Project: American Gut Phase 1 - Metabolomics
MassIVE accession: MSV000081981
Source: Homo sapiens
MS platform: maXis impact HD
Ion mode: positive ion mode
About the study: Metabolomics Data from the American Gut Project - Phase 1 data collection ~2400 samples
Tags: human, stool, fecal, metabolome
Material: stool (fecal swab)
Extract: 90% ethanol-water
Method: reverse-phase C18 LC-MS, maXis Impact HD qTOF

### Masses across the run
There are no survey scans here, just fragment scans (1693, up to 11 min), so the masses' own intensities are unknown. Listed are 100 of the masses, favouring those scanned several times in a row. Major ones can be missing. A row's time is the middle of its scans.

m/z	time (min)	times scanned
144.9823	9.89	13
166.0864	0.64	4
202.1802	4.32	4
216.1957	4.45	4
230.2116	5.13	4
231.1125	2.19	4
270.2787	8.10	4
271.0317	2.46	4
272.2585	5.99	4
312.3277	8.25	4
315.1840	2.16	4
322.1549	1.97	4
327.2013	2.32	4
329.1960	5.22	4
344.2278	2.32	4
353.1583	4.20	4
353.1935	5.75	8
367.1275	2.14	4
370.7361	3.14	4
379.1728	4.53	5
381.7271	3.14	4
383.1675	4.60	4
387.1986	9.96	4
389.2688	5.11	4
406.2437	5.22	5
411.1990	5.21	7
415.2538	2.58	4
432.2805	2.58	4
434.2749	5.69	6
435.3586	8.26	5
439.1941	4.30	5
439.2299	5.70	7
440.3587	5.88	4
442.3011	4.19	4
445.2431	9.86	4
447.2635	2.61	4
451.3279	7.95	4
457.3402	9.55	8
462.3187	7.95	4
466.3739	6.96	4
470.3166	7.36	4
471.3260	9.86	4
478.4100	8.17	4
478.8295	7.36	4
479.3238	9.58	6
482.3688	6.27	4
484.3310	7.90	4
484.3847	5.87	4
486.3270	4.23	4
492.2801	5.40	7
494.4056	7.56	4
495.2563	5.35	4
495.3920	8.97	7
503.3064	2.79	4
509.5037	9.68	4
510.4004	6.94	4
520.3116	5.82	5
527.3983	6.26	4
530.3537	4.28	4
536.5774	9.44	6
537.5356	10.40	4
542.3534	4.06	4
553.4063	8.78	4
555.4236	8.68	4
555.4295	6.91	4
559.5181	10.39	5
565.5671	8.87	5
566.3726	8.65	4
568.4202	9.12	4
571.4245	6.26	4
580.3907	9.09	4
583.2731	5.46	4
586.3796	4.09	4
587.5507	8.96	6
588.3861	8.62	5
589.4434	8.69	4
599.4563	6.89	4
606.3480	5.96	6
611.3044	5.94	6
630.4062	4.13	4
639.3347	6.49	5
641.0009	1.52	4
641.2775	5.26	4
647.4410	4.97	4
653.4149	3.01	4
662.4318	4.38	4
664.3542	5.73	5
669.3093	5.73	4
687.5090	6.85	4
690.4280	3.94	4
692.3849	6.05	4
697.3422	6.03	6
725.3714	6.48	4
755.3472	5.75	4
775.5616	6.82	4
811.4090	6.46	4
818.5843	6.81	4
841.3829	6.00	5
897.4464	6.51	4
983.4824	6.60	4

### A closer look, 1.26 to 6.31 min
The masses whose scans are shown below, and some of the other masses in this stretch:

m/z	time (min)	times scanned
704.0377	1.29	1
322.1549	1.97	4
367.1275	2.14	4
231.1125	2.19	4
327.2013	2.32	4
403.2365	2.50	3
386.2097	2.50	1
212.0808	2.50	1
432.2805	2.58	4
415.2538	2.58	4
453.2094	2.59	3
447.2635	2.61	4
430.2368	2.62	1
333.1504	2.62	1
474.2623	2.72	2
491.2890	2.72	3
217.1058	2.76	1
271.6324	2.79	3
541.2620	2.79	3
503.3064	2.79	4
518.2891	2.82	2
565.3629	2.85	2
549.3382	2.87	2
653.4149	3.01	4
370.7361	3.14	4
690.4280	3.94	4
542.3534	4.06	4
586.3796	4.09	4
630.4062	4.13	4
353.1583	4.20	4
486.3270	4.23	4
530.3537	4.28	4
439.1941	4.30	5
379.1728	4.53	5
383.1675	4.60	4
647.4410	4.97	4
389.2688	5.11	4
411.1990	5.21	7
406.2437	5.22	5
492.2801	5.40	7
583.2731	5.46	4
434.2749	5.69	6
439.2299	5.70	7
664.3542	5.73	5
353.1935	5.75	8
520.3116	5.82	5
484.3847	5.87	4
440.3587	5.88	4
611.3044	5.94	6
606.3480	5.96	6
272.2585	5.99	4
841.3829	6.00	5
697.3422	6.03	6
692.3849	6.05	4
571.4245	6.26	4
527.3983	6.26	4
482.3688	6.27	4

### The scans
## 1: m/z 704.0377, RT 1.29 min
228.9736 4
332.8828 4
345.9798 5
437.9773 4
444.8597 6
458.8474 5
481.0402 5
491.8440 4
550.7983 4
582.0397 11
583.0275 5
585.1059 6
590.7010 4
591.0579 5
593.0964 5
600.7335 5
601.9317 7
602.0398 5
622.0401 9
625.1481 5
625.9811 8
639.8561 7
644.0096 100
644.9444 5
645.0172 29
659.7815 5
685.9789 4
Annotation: Best formula C20H23F3N3O17P as [M+K]+; not identified further.
Annotated peaks:
  601.9317: C14H9F3KN3O16P+
  644.0096: C18H19F3KN3O15P+ loss of C2H4O2
  645.0172: C18H21F2KN2O17P+ loss of C2H2FN

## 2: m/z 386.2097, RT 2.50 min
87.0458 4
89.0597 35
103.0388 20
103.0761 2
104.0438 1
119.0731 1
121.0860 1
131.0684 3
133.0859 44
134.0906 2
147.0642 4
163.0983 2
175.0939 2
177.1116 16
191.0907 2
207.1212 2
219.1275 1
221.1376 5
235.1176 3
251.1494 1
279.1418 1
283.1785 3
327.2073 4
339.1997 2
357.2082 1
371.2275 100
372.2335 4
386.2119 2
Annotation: Likely magnesium adduct ion: MgC13H34N2O9+. This scan alone may not settle the call.

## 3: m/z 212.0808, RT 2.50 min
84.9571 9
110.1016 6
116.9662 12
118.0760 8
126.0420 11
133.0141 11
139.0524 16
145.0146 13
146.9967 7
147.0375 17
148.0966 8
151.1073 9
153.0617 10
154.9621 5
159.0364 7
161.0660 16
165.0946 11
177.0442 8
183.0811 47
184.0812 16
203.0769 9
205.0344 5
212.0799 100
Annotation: Ion formula probably C12H10N3O+. This scan alone may not settle the call. Some main peaks are unassigned, so the spectrum may be mixed.

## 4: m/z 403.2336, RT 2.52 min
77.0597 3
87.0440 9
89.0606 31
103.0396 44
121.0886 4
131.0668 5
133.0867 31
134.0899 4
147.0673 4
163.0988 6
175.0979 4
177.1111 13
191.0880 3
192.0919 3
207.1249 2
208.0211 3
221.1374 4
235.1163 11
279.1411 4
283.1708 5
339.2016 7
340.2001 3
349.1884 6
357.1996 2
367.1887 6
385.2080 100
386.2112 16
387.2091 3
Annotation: Likely magnesium adduct ion: MgC14H36N4O6Na+.

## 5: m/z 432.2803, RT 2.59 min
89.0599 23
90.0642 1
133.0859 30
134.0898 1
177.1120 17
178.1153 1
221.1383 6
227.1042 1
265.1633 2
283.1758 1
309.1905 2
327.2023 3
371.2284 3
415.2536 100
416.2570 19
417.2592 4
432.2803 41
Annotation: Likely Nonaethylene glycol, OCCOCCOCCOCCOCCOCCOCCOCCOCCO (C18H38O10, [M+NH4]+). Class: Organooxygen compounds.
Annotated peaks:
  89.0599: C4H9O2+ (*CCOCCO)
  177.1120: C8H17O4+ (*CCOCCOCCOCCO)
  221.1383: C10H21O5+ (*CCOCCOCCOCCOCCO)
  415.2536: C18H39O10+ loss of NH3
  432.2803: C18H42NO10+ precursor
Possible structures for C18H38O10 [M+NH4]+ (probability):
  Nonaethylene glycol, OCCOCCOCCOCCOCCOCCOCCOCCOCCO, p=0.87
  none of these, p=0.13

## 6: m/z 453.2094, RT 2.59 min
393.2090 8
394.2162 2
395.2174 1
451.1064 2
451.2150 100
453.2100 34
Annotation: Elutes with scan 5, and the two masses fit one molecule, C18H38O10, as [M+NH4]+ there and [M+K]+ here. So this ion is probably C18H38KO10+.

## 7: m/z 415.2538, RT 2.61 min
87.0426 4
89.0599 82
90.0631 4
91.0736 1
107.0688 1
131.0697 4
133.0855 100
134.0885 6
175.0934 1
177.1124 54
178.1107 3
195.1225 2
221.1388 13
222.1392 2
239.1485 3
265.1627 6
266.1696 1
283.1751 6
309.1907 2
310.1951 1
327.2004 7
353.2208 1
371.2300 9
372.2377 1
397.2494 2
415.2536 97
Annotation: Appears at about the same time as scan 5, and the two masses fit one molecule, C18H38O10, as [M+NH4]+ there and [M+H]+ here. Putatively Nonaethylene glycol (C18H38O10, [M+H]+): OCCOCCOCCOCCOCCOCCOCCOCCOCCO Regioisomers cannot be ruled out by MS2. Belongs to Organic oxygen compounds > Organooxygen compounds.
Annotated peaks:
  89.0599: C4H9O2+ (*CCOCCO)
  131.0697: C6H11O3+
  177.1124: C8H17O4+ (*CCOCCOCCOCCO)
  195.1225: C8H19O5+ (*OCCOCCOCCOCCO)
  221.1388: C10H21O5+ (*CCOCCOCCOCCOCCO)
  239.1485: C10H23O6+ (*OCCOCCOCCOCCOCCO)
  265.1627: C12H25O6+ (*CCOCCOCCOCCOCCOCCO)
  283.1751: C12H27O7+ (*OCCOCCOCCOCCOCCOCCO)
  309.1907: C14H29O7+ (*CCOCCOCCOCCOCCOCCOCCO)
  327.2004: C14H31O8+ (*OCCOCCOCCOCCOCCOCCOCCO)
  415.2536: C18H39O10+ precursor

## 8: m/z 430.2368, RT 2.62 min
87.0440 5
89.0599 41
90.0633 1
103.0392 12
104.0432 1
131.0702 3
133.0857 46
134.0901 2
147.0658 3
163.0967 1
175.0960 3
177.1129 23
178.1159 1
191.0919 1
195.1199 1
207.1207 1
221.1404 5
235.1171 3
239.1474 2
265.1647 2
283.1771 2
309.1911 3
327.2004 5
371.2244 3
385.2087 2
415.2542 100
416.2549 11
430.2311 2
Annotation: By mass alone: 103.0392 C4H7O3+, 89.0599 C4H9O2+. Possible markers: 89.0599 (polyethylene glycol unit).

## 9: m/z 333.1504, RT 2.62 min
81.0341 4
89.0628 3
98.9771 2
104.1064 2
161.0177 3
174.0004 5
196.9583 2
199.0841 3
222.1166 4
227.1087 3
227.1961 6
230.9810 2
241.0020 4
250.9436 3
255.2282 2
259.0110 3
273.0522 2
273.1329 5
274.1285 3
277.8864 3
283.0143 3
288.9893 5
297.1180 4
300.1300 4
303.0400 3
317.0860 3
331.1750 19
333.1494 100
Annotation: Ion formula probably C13H26NaO8+. This ion alone may not settle the call.

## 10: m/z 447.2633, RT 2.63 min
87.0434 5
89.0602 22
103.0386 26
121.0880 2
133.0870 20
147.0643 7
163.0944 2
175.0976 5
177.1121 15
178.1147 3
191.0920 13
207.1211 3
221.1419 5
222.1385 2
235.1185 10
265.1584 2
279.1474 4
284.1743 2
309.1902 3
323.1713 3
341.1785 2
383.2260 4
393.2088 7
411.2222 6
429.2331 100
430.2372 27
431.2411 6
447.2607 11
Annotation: By mass alone: 103.0386 C4H7O3+, 89.0602 C4H9O2+, 87.0434 C4H7O2+. Possible markers: 89.0602 (polyethylene glycol unit).

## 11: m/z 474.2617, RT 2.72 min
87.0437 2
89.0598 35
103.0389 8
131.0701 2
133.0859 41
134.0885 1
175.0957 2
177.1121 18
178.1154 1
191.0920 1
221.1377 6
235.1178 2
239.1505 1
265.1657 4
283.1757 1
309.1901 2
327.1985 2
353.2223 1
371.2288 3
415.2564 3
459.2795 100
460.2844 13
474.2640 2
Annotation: By mass alone: 103.0389 C4H7O3+, 89.0598 C4H9O2+. Possible markers: 89.0598 (polyethylene glycol unit).

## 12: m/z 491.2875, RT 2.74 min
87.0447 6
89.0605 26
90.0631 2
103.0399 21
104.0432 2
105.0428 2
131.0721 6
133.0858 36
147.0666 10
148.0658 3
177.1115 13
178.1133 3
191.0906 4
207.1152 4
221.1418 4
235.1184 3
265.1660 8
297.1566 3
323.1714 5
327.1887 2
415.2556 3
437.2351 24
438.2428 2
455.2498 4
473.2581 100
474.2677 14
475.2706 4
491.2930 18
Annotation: By mass alone: 89.0605 C4H9O2+, 87.0447 C4H7O2+. Possible markers: 89.0605 (polyethylene glycol unit).

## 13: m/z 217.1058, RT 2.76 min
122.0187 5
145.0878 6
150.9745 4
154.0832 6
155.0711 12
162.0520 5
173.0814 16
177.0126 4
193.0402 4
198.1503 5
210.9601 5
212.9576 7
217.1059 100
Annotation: Composition C10H17O5+; not identified further. This scan alone may not settle the call.

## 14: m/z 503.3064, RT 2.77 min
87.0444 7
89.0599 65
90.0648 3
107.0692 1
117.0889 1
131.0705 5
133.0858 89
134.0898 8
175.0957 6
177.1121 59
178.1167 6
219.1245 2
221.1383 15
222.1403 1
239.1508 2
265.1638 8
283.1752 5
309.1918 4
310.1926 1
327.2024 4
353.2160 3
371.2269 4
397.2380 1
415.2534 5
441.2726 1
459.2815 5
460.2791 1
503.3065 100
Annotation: [M+H]+ of undecaethylene glycol (C22H46O12); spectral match. OCCOCCOCCOCCOCCOCCOCCOCCOCCOCCOCCO Stereochemistry is not determined. Class: Organic oxygen compounds / Organooxygen compounds.
Annotated peaks:
  87.0444: C4H7O2+
  89.0599: C4H9O2+ (*CCOCCO)
  107.0692: C4H11O3+ (*OCCOCCO)
  131.0705: C6H11O3+
  175.0957: C8H15O4+
  177.1121: C8H17O4+ (*CCOCCOCCOCCO)
  221.1383: C10H21O5+ (*CCOCCOCCOCCOCCO)
  265.1638: C12H25O6+ (*CCOCCOCCOCCOCCOCCO)
  283.1752: C12H27O7+ (*OCCOCCOCCOCCOCCOCCO)
  327.2024: C14H31O8+ (*OCCOCCOCCOCCOCCOCCOCCO)
  459.2815: C20H43O11+ loss of C2H4O
  503.3065: C22H47O12+ precursor

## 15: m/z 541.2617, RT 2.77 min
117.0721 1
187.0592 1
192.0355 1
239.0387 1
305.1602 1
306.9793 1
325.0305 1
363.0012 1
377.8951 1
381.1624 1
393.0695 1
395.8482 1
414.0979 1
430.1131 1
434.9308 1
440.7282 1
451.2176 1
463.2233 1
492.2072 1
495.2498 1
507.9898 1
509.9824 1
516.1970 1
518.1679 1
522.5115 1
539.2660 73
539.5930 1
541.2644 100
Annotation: Appears at about the same time as scan 14, and together they fit one molecule, C22H46O12, as [M+H]+ there and [M+K]+ here. That would make the ion C22H46KO12+.

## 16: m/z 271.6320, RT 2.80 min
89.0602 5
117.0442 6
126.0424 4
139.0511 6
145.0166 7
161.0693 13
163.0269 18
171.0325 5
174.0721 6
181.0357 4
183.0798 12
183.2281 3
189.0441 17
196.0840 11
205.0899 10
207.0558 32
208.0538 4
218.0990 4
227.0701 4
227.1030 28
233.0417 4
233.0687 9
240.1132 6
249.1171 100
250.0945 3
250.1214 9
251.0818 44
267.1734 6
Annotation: No confident match or formula.

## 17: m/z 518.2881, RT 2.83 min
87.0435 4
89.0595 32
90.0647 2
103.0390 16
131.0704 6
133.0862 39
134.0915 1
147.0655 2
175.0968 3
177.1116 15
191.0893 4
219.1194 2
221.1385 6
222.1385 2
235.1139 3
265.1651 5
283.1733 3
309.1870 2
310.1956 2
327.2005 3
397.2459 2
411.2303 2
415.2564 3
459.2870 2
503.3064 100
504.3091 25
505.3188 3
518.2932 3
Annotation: By mass alone: 131.0704 C6H11O3+, 103.0390 C4H7O3+, 89.0595 C4H9O2+. Possible markers: 89.0595 (polyethylene glycol unit).

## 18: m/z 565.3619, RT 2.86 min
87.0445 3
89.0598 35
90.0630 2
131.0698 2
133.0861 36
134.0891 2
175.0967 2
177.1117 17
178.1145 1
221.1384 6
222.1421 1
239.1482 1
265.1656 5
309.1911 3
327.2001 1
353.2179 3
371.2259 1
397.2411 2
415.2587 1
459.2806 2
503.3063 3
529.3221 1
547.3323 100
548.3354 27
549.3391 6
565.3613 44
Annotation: By mass alone: 89.0598 C4H9O2+. Possible markers: 89.0598 (polyethylene glycol unit).

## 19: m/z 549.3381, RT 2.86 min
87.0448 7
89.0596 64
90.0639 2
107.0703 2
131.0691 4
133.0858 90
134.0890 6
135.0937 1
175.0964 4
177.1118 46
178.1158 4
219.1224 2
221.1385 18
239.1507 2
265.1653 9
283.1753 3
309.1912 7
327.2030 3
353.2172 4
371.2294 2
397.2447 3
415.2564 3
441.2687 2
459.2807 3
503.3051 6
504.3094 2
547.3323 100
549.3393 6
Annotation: By mass alone: 89.0596 C4H9O2+, 87.0448 C4H7O2+. Possible markers: 89.0596 (polyethylene glycol unit).

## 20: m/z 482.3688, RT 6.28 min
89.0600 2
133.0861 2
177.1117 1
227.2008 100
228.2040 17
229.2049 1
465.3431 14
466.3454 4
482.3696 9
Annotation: Likely CCCCCCCCCCCC(=O)OCCOCCOCCOCCOCCOCCO or a close isomer (C24H48O8, [M+NH4]+). Class: Fatty Acyls.
Annotated peaks:
  227.2008: C14H27O2+
  465.3431: C24H49O8+ loss of NH3
  482.3696: C24H52NO8+ precursor

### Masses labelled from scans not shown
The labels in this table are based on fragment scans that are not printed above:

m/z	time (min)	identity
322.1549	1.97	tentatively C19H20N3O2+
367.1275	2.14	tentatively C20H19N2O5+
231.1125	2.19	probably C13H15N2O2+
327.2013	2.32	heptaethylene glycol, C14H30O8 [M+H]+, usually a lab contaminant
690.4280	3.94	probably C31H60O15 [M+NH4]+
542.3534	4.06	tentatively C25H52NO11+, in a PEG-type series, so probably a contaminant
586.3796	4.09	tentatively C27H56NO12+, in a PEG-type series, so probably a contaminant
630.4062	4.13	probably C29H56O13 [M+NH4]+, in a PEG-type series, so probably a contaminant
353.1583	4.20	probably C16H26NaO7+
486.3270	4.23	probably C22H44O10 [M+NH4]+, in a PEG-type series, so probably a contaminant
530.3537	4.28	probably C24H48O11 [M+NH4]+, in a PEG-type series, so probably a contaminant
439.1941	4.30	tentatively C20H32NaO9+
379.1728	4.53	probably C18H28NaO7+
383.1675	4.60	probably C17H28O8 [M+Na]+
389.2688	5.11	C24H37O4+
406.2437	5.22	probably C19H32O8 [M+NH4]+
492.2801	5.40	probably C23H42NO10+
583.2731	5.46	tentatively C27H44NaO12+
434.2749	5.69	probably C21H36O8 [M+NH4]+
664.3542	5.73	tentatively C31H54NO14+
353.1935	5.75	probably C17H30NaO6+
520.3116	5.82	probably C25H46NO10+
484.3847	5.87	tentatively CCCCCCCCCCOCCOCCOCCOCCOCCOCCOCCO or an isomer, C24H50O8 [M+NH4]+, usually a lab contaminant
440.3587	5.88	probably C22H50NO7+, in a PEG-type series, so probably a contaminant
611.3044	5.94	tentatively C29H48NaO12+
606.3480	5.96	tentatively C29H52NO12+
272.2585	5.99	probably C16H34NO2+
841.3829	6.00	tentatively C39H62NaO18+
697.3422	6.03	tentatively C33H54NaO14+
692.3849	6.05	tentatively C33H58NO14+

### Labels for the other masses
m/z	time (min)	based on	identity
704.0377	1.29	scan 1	probably C20H23F3N3O17P [M+K]+
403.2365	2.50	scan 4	probably a magnesium adduct ion
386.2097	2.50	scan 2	probably a magnesium adduct ion
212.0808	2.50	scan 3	tentatively C12H10N3O+ (the spectrum may be mixed)
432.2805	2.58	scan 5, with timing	probably [M+NH4]+ of the molecule that gives 415.2538 (putatively Nonaethylene glycol), usually a lab contaminant
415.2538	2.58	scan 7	putatively Nonaethylene glycol, C18H38O10 [M+H]+, usually a lab contaminant
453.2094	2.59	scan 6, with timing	probably [M+K]+ of the molecule that gives 415.2538 (putatively Nonaethylene glycol), usually a lab contaminant
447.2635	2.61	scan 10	unlabelled
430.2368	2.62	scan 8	unlabelled
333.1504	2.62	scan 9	tentatively C13H26NaO8+
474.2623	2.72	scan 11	unlabelled
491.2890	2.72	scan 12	unlabelled
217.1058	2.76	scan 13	probably C10H17O5+
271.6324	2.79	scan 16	unlabelled
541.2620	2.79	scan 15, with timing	probably [M+K]+ of the molecule that gives 503.3064 (putatively undecaethylene glycol), usually a lab contaminant
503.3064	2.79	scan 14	putatively undecaethylene glycol, C22H46O12 [M+H]+, usually a lab contaminant
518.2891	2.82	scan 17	unlabelled
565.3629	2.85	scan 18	unlabelled
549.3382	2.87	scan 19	unlabelled
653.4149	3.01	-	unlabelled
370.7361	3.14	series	probably an ethoxylated polymer, one of a series 44.026 Da apart in neutral mass
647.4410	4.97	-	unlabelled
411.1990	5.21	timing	probably [M+Na]+ of the molecule that gives 406.2437 (C19H32O8)
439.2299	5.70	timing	probably [M+Na]+ of the molecule that gives 434.2749 (C21H36O8)
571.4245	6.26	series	probably an ethoxylated polymer, one of a series 44.026 Da apart in neutral mass
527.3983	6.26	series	probably an ethoxylated polymer, one of a series 44.026 Da apart in neutral mass
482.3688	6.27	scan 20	likely CCCCCCCCCCCC(=O)OCCOCCOCCOCCOCCOCCO or an isomer, C24H48O8 [M+NH4]+, usually a lab contaminant

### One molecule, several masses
- At 2.58 min, 3 masses probably come from one molecule, putatively Nonaethylene glycol (C18H38O10), usually a lab contaminant: 415.2538 [M+H]+, 432.2805 [M+NH4]+ and 453.2094 [M+K]+.
- At 2.79 min, 2 masses probably come from one molecule, putatively undecaethylene glycol (C22H46O12), usually a lab contaminant: 503.3064 [M+H]+ and 541.2620 [M+K]+.
- At 5.22 min, 2 masses probably come from one molecule, C19H32O8: 406.2437 [M+NH4]+ and 411.1990 [M+Na]+.
- At 5.69 min, 2 masses probably come from one molecule, C21H36O8: 434.2749 [M+NH4]+ and 439.2299 [M+Na]+.